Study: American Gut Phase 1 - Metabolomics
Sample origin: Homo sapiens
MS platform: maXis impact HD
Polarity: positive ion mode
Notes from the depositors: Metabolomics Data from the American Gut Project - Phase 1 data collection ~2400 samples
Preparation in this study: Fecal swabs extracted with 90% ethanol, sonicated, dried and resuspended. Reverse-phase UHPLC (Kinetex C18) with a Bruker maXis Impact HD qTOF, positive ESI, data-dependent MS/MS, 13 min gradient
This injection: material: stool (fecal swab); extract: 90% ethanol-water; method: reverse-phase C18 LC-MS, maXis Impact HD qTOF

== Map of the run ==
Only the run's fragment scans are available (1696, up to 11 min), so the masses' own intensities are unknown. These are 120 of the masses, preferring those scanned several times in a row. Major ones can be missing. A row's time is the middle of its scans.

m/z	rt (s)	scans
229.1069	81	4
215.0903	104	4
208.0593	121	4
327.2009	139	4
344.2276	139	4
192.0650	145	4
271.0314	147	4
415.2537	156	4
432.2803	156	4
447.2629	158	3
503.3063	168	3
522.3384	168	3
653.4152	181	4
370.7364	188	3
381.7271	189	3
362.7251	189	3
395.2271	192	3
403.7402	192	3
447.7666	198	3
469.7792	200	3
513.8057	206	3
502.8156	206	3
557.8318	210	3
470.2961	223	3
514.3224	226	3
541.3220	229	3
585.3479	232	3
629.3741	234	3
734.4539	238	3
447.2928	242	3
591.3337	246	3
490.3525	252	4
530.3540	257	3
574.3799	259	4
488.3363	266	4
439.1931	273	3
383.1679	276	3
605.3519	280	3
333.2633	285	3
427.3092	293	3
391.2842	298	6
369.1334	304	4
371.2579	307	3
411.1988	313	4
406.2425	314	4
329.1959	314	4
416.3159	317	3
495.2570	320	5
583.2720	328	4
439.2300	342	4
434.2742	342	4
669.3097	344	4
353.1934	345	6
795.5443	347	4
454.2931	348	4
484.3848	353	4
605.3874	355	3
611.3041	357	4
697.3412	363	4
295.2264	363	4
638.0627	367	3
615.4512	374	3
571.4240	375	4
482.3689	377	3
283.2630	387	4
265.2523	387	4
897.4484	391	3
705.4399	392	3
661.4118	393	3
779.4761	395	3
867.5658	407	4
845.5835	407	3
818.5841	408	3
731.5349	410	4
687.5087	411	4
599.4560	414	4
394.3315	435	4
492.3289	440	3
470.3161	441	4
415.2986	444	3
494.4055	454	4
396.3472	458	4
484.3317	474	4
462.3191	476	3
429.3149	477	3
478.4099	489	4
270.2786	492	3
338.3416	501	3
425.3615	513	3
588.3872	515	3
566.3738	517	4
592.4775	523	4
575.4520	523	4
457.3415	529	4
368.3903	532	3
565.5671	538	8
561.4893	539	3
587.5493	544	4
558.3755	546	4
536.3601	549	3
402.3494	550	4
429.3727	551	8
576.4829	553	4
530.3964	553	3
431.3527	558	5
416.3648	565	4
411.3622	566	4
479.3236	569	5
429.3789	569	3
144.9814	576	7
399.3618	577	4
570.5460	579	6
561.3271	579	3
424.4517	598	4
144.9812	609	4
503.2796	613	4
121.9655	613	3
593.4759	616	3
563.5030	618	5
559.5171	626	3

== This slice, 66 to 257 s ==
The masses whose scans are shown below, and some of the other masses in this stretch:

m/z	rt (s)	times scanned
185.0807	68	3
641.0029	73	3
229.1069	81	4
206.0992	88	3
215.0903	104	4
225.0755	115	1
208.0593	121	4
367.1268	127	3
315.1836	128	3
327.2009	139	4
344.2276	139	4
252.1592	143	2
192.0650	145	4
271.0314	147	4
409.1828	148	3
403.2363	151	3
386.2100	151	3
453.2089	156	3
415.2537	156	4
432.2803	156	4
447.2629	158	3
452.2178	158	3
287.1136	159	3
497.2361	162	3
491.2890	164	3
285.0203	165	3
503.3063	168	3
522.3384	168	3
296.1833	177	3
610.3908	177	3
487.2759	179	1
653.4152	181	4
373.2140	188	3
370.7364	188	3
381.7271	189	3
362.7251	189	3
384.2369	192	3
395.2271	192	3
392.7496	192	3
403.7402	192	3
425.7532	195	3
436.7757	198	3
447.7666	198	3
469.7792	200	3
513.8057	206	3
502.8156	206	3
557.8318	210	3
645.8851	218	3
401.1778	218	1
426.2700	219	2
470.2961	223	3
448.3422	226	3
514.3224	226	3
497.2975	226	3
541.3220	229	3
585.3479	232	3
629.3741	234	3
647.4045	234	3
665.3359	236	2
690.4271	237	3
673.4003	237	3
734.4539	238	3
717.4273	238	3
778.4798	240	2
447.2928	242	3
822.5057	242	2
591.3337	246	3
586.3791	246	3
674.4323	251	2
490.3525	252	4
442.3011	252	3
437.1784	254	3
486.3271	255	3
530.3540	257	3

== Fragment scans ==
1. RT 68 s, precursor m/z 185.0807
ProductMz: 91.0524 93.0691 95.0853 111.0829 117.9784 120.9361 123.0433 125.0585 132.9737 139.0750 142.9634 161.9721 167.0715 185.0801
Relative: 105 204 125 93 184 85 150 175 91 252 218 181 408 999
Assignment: Ion C9H13O4+, likely [M+H]+ of C9H12O4; structure open.

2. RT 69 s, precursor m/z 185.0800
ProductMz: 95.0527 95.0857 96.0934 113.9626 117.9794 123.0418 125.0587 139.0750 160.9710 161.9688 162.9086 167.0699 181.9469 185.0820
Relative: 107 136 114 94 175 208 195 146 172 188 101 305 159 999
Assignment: Neutral losses: H2O to 167.0699, CH2O2 to 139.0750, C2H4O2 to 125.0587. By mass alone: 95.0857 C7H11+. Formula: undetermined. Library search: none.

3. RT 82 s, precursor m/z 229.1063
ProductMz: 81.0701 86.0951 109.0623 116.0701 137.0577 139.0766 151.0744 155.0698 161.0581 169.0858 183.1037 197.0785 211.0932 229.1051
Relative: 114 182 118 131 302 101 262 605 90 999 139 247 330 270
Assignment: Neutral losses: CH4O to 197.0785, C2H4O2 to 169.0858. By mass alone: 81.0701 C6H9+. Formula: undetermined. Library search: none.

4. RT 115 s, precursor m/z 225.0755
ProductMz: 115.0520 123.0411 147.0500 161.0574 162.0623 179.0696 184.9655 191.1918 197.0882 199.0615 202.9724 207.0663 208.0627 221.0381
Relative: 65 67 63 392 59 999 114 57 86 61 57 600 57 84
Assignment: Ion C11H13O5+, likely [M+H]+ of C11H12O5; structure open.

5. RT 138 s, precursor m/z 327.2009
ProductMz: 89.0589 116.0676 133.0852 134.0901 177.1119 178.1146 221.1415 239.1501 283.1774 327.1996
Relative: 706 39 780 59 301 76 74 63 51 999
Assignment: C14H30O8, seen as [M+H]+; assigned to heptaethylene glycol, OCCOCCOCCOCCOCCOCCOCCO. Estimated probability 0.96.
Candidates for C14H30O8 [M+H]+, with the chance of each: 96% heptaethylene glycol, OCCOCCOCCOCCOCCOCCOCCO | 4% none of these
Peaks: 89.0589 C4H9O2+ from *CCOCCO | 133.0852 C6H13O3+ from *CCOCCOCCO | 177.1119 C8H17O4+ from *CCOCCOCCOCCO | 327.1996 C14H31O8+ precursor

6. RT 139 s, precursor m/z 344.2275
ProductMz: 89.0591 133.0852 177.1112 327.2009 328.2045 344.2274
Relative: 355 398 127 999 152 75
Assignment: Appears at about the same time as scan 5, and together they fit one molecule, C14H30O8, as [M+H]+ there and [M+NH4]+ here. C14H30O8, seen as [M+NH4]+; assigned to heptaethylene glycol, OCCOCCOCCOCCOCCOCCOCCO. Estimated probability 0.93.
Candidates for C14H30O8 [M+NH4]+, with the chance of each: 93% heptaethylene glycol, OCCOCCOCCOCCOCCOCCOCCO | 7% none of these
Peaks: 89.0591 C4H9O2+ from *CCOCCO | 133.0852 C6H13O3+ from *CCOCCOCCO | 177.1112 C8H17O4+ from *CCOCCOCCOCCO | 327.2009 C14H31O8+ (loss of NH3) | 344.2274 C14H34NO8+ precursor

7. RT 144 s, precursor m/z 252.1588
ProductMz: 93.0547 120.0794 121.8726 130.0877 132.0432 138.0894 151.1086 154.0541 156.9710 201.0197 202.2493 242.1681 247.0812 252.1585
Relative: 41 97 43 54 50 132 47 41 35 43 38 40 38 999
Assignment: Ion formula probably C14H22NO3+. A better scan would help confirm this.

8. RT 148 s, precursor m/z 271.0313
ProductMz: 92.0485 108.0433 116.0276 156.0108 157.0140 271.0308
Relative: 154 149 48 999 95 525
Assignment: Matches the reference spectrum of sulfamethizole. Formula C9H10N4O2S2, ion [M+H]+, structure Cc1nnc(NS(=O)(=O)c2ccc(N)cc2)s1.
Peaks: 92.0485 C6H6N+ from *c1ccc(N)cc1 | 108.0433 C6H6NO+ | 116.0276 C3H6N3S+ | 156.0108 C6H6NO2S+ from *S(=O)(=O)c1ccc(N)cc1 | 271.0308 C9H11N4O2S2+ precursor

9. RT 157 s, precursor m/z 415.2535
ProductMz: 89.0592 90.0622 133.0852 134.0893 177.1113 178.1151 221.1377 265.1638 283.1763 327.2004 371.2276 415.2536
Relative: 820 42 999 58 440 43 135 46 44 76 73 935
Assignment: C18H38O10, seen as [M+H]+. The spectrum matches Nonaethylene glycol, OCCOCCOCCOCCOCCOCCOCCOCCOCCO (MSI level 2).
Peaks: 89.0592 C4H9O2+ from *CCOCCO | 133.0852 C6H13O3+ from *CCOCCOCCO | 177.1113 C8H17O4+ from *CCOCCOCCOCCO | 221.1377 C10H21O5+ from *CCOCCOCCOCCOCCO | 265.1638 C12H25O6+ from *CCOCCOCCOCCOCCOCCO | 327.2004 C14H31O8+ from *OCCOCCOCCOCCOCCOCCOCCO | 371.2276 C16H35O9+ (loss of C2H4O) | 415.2536 C18H39O10+ precursor

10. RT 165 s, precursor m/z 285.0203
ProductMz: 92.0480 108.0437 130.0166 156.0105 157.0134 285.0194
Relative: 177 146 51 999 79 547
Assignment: [M+H]+, C10H9ClN4O2S, Nc1ccc(S(=O)(=O)Nc2ccc(Cl)nn2)cc1, Sulfachloropyridazine [level 2] The spectrum does not separate it from Sulfaclozine (Nc1ccc(S(=O)(=O)Nc2cncc(Cl)n2)cc1).
Peaks: 108.0437 C6H6NO+ | 130.0166 C4H5ClN3+ | 156.0105 C6H6NO2S+ | 285.0194 C10H10ClN4O2S+ precursor

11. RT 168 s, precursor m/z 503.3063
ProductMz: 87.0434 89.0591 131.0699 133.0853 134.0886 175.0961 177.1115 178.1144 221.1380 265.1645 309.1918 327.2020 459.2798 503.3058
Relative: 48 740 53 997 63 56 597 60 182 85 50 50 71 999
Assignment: Putatively undecaethylene glycol (C22H46O12, [M+H]+): OCCOCCOCCOCCOCCOCCOCCOCCOCCOCCOCCO.
Peaks: 87.0434 C4H7O2+ | 89.0591 C4H9O2+ from *CCOCCO | 131.0699 C6H11O3+ | 133.0853 C6H13O3+ from *CCOCCOCCO | 175.0961 C8H15O4+ | 177.1115 C8H17O4+ from *CCOCCOCCOCCO | 221.1380 C10H21O5+ from *CCOCCOCCOCCOCCO | 265.1645 C12H25O6+ from *CCOCCOCCOCCOCCOCCO | 327.2020 C14H31O8+ from *OCCOCCOCCOCCOCCOCCOCCO | 503.3058 C22H47O12+ precursor

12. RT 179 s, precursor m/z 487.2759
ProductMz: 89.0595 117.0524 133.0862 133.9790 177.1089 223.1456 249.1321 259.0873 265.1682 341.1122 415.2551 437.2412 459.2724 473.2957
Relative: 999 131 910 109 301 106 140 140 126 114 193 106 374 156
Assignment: Composition C21H43O12+; not identified further. A better scan would help confirm this.

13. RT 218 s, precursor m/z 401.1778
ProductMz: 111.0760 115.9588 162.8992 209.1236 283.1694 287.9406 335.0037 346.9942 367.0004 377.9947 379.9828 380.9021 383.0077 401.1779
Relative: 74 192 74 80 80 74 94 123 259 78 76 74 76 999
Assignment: Formula: undetermined. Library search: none.

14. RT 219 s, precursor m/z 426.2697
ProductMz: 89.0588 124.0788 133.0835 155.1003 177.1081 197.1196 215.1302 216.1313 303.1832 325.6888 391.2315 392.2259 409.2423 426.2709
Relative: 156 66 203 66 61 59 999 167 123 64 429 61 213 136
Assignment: Composition C19H40NO9+; not identified further. Estimated probability 0.99.
Peaks: 89.0588 C4H9O2+ | 215.1302 C14H17NO+• | 391.2315 C19H35O8+ (loss of H2O + NH3) | 392.2259 C18H34NO8+ | 409.2423 C19H37O9+ (loss of NH3) | 426.2709 C19H40NO9+ precursor

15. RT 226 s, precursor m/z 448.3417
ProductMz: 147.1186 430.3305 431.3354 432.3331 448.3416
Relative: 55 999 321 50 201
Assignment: Composition C27H46NO4+; not identified further. Estimated probability 1.00.
Peaks: 430.3305 C27H44NO3+ (loss of H2O) | 448.3416 C27H46NO4+ precursor

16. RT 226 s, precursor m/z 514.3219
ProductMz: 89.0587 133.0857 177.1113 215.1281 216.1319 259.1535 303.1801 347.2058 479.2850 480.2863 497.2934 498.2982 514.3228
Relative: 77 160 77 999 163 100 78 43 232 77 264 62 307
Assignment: Ion C23H48NO11+, likely [M+NH4]+ of C23H44O11; structure open. Estimated probability 0.94.
Candidates for C23H44O11 [M+NH4]+, with the chance of each: 20% O=C(O)CCCCCCCC(=O)OCCOCCOCCOCCOCCOCCOCCO (in silico) | 80% none of these
Peaks: 89.0587 C4H9O2+ | 133.0857 C6H13O3+ | 177.1113 C8H17O4+ | 215.1281 C11H19O4+ | 259.1535 C13H23O5+ | 479.2850 C23H43O10+ (loss of H2O + NH3) | 497.2934 C23H45O11+ (loss of NH3) | 514.3228 C23H48NO11+ precursor

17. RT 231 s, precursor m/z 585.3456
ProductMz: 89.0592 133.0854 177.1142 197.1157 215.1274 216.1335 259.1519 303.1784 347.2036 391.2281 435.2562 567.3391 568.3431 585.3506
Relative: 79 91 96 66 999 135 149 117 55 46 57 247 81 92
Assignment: Ion C27H53O13+, likely [M+H]+ of C27H52O13; structure open. Estimated probability 0.94.
Candidates for C27H52O13 [M+H]+, with the chance of each: 17% O=C(O)CCCCCCCC(=O)OCCOCCOCCOCCOCCOCCOCCOCCOCCO (in silico) | 4% O=C(CCCCCCCC(=O)OCCOCCOCCOCCOCCO)OCCOCCOCCOCCO (in silico) | 79% none of these
Peaks: 89.0592 C4H9O2+ | 133.0854 C6H13O3+ | 197.1157 C11H17O3+ | 215.1274 C11H19O4+ | 259.1519 C13H23O5+ | 303.1784 C15H27O6+ | 347.2036 C17H31O7+ | 435.2562 C21H39O9+ | 585.3506 C27H53O13+ precursor

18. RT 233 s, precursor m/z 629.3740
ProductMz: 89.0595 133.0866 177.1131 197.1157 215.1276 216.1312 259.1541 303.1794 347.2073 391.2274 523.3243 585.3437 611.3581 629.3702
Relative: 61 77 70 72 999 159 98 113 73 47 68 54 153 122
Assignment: Ion C29H57O14+, likely [M+H]+ of C29H56O14; structure open. Estimated probability 0.96.
Candidates for C29H56O14 [M+H]+, with the chance of each: 20% O=C(O)CCCCCCCC(=O)OCCOCCOCCOCCOCCOCCOCCOCCOCCOCCO (in silico) | 80% none of these
Peaks: 89.0595 C4H9O2+ | 197.1157 C11H17O3+ | 215.1276 C11H19O4+ | 259.1541 C13H23O5+ | 303.1794 C15H27O6+ | 347.2073 C17H31O7+ | 585.3437 C27H53O13+ (loss of C2H4O) | 611.3581 C29H55O13+ (loss of H2O) | 629.3702 C29H57O14+ precursor

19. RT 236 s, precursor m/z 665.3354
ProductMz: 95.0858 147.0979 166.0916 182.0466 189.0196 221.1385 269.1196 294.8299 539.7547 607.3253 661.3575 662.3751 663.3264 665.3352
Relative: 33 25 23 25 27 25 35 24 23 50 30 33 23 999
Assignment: Best formula C37H41FN8O3 as [M+H]+; not identified further.
Peaks: 95.0858 C7H11+ | 182.0466 C6H5FN5O+ | 269.1196 C15H14FN4+ | 665.3352 C37H42FN8O3+ precursor

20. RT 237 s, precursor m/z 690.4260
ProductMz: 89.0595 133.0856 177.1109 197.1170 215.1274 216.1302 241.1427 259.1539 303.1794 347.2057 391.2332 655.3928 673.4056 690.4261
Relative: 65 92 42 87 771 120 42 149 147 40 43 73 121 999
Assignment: Ion C31H64NO15+, likely [M+NH4]+ of C31H60O15; structure open. Estimated probability 0.93.
Candidates for C31H60O15 [M+NH4]+, with the chance of each: 19% O=C(O)CCCCCCCC(=O)OCCOCCOCCOCCOCCOCCOCCOCCOCCOCCOCCO (in silico) | 81% none of these
Peaks: 89.0595 C4H9O2+ | 133.0856 C6H13O3+ | 177.1109 C8H17O4+ | 197.1170 C11H17O3+ | 215.1274 C11H19O4+ | 241.1427 C13H21O4+ | 259.1539 C13H23O5+ | 303.1794 C15H27O6+ | 347.2057 C17H31O7+ | 690.4261 C31H64NO15+ precursor

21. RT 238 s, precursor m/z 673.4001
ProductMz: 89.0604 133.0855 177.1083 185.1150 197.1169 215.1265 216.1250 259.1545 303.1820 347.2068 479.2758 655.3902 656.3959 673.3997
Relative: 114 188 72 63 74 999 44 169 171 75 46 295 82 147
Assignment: Elutes with scan 20, and the two masses fit one molecule, C31H60O15, as [M+NH4]+ there and [M+H]+ here. So this ion is probably C31H61O15+.
Candidates for C31H60O15 [M+H]+, with the chance of each: 22% O=C(O)CCCCCCCC(=O)OCCOCCOCCOCCOCCOCCOCCOCCOCCOCCOCCO (in silico) | 78% none of these
Peaks: 133.0855 C6H13O3+ | 197.1169 C11H17O3+ | 215.1265 C11H19O4+ | 259.1545 C13H23O5+ | 347.2068 C17H31O7+ | 655.3902 C31H59O14+ (loss of H2O) | 673.3997 C31H61O15+ precursor

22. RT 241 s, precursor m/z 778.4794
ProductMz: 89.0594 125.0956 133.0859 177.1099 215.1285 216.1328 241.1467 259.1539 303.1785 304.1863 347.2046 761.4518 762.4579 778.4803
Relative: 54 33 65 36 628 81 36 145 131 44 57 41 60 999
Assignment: Composition C35H72NO17+; not identified further. Estimated probability 0.99.
Peaks: 89.0594 C4H9O2+ | 125.0956 C8H13O+ | 133.0859 C6H13O3+ | 215.1285 C14H17NO+• | 259.1539 C13H23O5+ | 303.1785 C15H27O6+ | 347.2046 C17H31O7+ | 761.4518 C35H69O17+ (loss of NH3) | 778.4803 C35H72NO17+ precursor

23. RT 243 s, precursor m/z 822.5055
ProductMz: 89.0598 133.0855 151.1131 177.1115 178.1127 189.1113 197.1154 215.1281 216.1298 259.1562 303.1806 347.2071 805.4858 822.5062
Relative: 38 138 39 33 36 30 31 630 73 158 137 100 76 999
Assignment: Composition C37H76NO18+; not identified further. Estimated probability 0.92.
Peaks: 89.0598 C4H9O2+ | 133.0855 C6H13O3+ | 177.1115 C8H17O4+ | 189.1113 C9H17O4+ | 197.1154 C11H17O3+ | 215.1281 C11H19O4+ | 259.1562 C16H21NO2+• | 303.1806 C15H27O6+ | 822.5062 C37H76NO18+ precursor

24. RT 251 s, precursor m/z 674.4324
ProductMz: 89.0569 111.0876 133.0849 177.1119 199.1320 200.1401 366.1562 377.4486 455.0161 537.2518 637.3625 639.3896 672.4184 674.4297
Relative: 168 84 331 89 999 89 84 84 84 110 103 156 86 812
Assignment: Ion C31H64NO14+, likely [M+NH4]+ of C31H60O14; structure open. A better scan would help confirm this. Estimated probability 0.71.
Peaks: 133.0849 C6H13O3+ | 177.1119 C8H17O4+ | 199.1320 C11H19O3+ | 639.3896 C31H59O13+ (loss of H2O + NH3) | 674.4297 C31H64NO14+ precursor

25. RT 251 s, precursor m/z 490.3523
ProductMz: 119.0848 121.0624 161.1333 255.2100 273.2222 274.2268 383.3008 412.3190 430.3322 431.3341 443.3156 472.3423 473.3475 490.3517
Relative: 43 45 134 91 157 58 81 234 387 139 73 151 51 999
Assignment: Composition C29H48NO5+; not identified further. A better scan would help confirm this. Estimated probability 0.94.
Peaks: 119.0848 C9H11+ | 255.2100 C19H27+ | 412.3190 C27H42NO2+ (loss of C2H6O3) | 430.3322 C27H44NO3+ (loss of C2H4O2) | 443.3156 C28H43O4+ (loss of CH5NO) | 472.3423 C29H46NO4+ (loss of H2O)

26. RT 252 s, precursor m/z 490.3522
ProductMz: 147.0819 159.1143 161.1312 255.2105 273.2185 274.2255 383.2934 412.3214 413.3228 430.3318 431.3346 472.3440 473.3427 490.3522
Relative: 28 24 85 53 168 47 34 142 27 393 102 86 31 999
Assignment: Ion C29H48NO5+, likely [M+H]+ of C29H47NO5; structure open. Estimated probability 0.93. Likely class: Steroids and steroid derivatives.
Candidates for C29H47NO5 [M+H]+, with the chance of each: 15% CC(=O)OC1CC(CO)CNC12OC1CC3C4CCC5CC(O)CCC5(C)C4CCC3(C)C1C2C (in silico) | 3% CC(=O)OC1CCC2(C)C(CCC3C2CCC2(C)C3CC3OC4(NCC(CO)CC4O)C(C)C32)C1 (in silico) | 82% none of these
Peaks: 161.1312 C12H17+ | 255.2105 C19H27+ | 383.2934 C26H39O2+ | 412.3214 C27H42NO2+ (loss of C2H6O3) | 430.3318 C27H44NO3+ (loss of C2H4O2) | 490.3522 C29H48NO5+ precursor

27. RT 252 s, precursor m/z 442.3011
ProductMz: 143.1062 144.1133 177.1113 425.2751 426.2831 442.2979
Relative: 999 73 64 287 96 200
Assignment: [M+NH4]+ of C20H40O9, probably CCCCCC(=O)OCCOCCOCCOCCOCCOCCOCCO. Estimated probability 0.73.
Candidates for C20H40O9 [M+NH4]+, with the chance of each: 73% CCCCCC(=O)OCCOCCOCCOCCOCCOCCOCCO | 27% none of these
Peaks: 143.1062 C8H15O2+ from *CCOC(=O)CCCCC | 177.1113 C8H17O4+ from *CCOCCOCCOCCO | 425.2751 C20H41O9+ (loss of NH3)

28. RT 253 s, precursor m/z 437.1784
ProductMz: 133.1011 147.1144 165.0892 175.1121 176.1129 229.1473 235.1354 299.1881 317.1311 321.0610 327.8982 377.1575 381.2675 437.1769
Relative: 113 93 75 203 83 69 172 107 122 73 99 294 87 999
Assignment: Ion formula probably C20H30NaO9+. A better scan would help confirm this.

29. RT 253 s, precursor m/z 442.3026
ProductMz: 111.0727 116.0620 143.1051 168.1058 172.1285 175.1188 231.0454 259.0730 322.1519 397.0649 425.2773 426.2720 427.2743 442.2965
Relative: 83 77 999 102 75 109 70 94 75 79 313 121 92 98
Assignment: Composition C20H44NO9+; not identified further. A better scan would help confirm this. Much of the strong signal is not assigned to this ion.

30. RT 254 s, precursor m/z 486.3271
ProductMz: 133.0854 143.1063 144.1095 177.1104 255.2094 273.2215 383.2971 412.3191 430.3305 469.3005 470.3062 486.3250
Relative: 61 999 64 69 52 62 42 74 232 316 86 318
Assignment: [M+NH4]+ of C22H44O10; best candidate, uncertain: CCCCCC(=O)OCCOCCOCCOCCOCCOCCOCCOCCO. Estimated probability 0.57.
Candidates for C22H44O10 [M+NH4]+, with the chance of each: 57% CCCCCC(=O)OCCOCCOCCOCCOCCOCCOCCOCCO | 43% none of these
Peaks: 133.0854 C6H13O3+ | 143.1063 C8H15O2+ | 177.1104 C8H17O4+ | 255.2094 C19H27+ | 469.3005 C22H45O10+ (loss of NH3) | 486.3250 C22H48NO10+ precursor

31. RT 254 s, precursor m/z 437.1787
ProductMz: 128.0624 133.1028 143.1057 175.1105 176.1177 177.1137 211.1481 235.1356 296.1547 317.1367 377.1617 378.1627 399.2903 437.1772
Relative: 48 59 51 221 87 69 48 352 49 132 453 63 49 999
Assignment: Ion formula probably C20H30NaO9+. A better scan would help confirm this.

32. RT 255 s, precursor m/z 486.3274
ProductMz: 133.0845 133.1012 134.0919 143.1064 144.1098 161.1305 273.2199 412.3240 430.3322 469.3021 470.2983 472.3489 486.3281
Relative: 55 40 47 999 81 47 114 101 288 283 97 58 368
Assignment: [M+NH4]+ of C22H44O10; best candidate, uncertain: CCCCCC(=O)OCCOCCOCCOCCOCCOCCOCCOCCO. Estimated probability 0.56.
Candidates for C22H44O10 [M+NH4]+, with the chance of each: 56% CCCCCC(=O)OCCOCCOCCOCCOCCOCCOCCOCCO | 44% none of these
Peaks: 133.0845 C6H13O3+ | 133.1012 C10H13+ | 143.1064 C8H15O2+ | 486.3281 C22H48NO10+ precursor

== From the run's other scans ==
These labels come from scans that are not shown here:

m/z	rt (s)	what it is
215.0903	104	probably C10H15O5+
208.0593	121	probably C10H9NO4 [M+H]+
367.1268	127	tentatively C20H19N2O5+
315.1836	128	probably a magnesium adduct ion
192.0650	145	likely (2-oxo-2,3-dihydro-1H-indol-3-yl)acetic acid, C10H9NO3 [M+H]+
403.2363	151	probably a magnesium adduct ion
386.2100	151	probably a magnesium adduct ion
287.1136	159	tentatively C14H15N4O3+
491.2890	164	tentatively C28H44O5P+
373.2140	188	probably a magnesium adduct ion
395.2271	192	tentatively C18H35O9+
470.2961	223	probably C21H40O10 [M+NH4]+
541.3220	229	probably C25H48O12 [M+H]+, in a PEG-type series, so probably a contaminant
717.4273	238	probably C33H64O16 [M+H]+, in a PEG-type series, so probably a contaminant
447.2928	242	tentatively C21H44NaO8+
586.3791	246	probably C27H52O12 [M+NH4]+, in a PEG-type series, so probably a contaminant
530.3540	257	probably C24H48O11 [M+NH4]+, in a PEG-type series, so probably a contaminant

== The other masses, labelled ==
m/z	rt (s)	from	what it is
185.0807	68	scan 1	probably C9H12O4 [M+H]+
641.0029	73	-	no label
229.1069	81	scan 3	no label
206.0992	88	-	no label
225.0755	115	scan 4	probably C11H12O5 [M+H]+
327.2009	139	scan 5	heptaethylene glycol, C14H30O8 [M+H]+, usually a lab contaminant
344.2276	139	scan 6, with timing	probably [M+NH4]+ of the molecule that gives 327.2009 (heptaethylene glycol), usually a lab contaminant
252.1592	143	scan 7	tentatively C14H22NO3+
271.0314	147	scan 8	putatively sulfamethizole, C9H10N4O2S2 [M+H]+, often an added standard
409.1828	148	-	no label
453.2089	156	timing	probably [M+K]+ of the molecule that gives 415.2537 (putatively Nonaethylene glycol), usually a lab contaminant
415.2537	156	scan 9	putatively Nonaethylene glycol, C18H38O10 [M+H]+, usually a lab contaminant
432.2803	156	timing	probably [M+NH4]+ of the molecule that gives 415.2537 (putatively Nonaethylene glycol), usually a lab contaminant
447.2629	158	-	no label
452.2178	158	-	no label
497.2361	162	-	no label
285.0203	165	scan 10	putatively Sulfachloropyridazine or an isomer, C10H9ClN4O2S [M+H]+, often an added standard
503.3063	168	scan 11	putatively undecaethylene glycol, C22H46O12 [M+H]+, usually a lab contaminant
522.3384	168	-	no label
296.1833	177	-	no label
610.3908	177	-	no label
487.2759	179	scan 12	probably C21H43O12+
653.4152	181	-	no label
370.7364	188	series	likely an ethoxylated polymer, one of a series with steps of C2H4O
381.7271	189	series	likely an ethoxylated polymer, one of a series with steps of C2H4O
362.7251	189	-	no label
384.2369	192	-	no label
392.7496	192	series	likely an ethoxylated polymer, one of a series with steps of C2H4O
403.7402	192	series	likely an ethoxylated polymer, one of a series with steps of C2H4O
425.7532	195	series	likely an ethoxylated polymer, one of a series with steps of C2H4O
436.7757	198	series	likely an ethoxylated polymer, one of a series with steps of C2H4O
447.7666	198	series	likely an ethoxylated polymer, one of a series with steps of C2H4O
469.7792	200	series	likely an ethoxylated polymer, one of a series with steps of C2H4O
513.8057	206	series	likely an ethoxylated polymer, one of a series with steps of C2H4O
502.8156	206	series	likely an ethoxylated polymer, one of a series with steps of C2H4O
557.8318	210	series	likely an ethoxylated polymer, one of a series with steps of C2H4O
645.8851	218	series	likely an ethoxylated polymer, one of a series with steps of C2H4O
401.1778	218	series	likely an ethoxylated polymer, one of a series with steps of C2H4O
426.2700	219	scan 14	C19H40NO9+
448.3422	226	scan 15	C27H46NO4+
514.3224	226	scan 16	probably C23H44O11 [M+NH4]+
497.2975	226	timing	probably [M+H]+ of the molecule that gives 514.3224 (C23H44O11)
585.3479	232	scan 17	probably C27H52O13 [M+H]+, in a PEG-type series, so probably a contaminant
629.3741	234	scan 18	probably C29H56O14 [M+H]+, in a PEG-type series, so probably a contaminant
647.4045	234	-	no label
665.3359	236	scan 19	probably C37H41FN8O3 [M+H]+
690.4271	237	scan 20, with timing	probably [M+NH4]+ of the molecule that gives 673.4003 (C31H60O15), in a PEG-type series, so probably a contaminant
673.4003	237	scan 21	probably C31H60O15 [M+H]+, in a PEG-type series, so probably a contaminant
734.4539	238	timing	probably [M+NH4]+ of the molecule that gives 717.4273 (C33H64O16), in a PEG-type series, so probably a contaminant
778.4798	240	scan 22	C35H72NO17+, in a PEG-type series, so probably a contaminant
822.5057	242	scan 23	C37H76NO18+, in a PEG-type series, so probably a contaminant
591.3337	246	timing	probably [M+Na]+ of the molecule that gives 586.3791 (C27H52O12), in a PEG-type series, so probably a contaminant
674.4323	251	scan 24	probably C31H60O14 [M+NH4]+, in a PEG-type series, so probably a contaminant
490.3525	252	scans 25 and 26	probably C29H47NO5 [M+H]+
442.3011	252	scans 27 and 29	likely CCCCCC(=O)OCCOCCOCCOCCOCCOCCOCCO, C20H40O9 [M+NH4]+, usually a lab contaminant
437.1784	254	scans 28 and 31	tentatively C20H30NaO9+
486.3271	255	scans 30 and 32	tentatively CCCCCC(=O)OCCOCCOCCOCCOCCOCCOCCOCCO, C22H44O10 [M+NH4]+, usually a lab contaminant

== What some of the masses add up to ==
- At 139 s, 2 masses probably come from one molecule, heptaethylene glycol (C14H30O8), usually a lab contaminant: 327.2009 [M+H]+ and 344.2276 [M+NH4]+.
- At 156 s, 3 masses probably come from one molecule, putatively Nonaethylene glycol (C18H38O10), usually a lab contaminant: 415.2537 [M+H]+, 432.2803 [M+NH4]+ and 453.2089 [M+K]+.
- At 226 s, 2 masses probably come from one molecule, C23H44O11: 514.3224 [M+NH4]+ and 497.2975 [M+H]+.
- At 237 s, 2 masses probably come from one molecule, C31H60O15, in a PEG-type series, so probably a contaminant: 673.4003 [M+H]+ and 690.4271 [M+NH4]+.
- At 238 s, 2 masses probably come from one molecule, C33H64O16, in a PEG-type series, so probably a contaminant: 717.4273 [M+H]+ and 734.4539 [M+NH4]+.
- At 246 s, 2 masses probably come from one molecule, C27H52O12, in a PEG-type series, so probably a contaminant: 586.3791 [M+NH4]+ and 591.3337 [M+Na]+.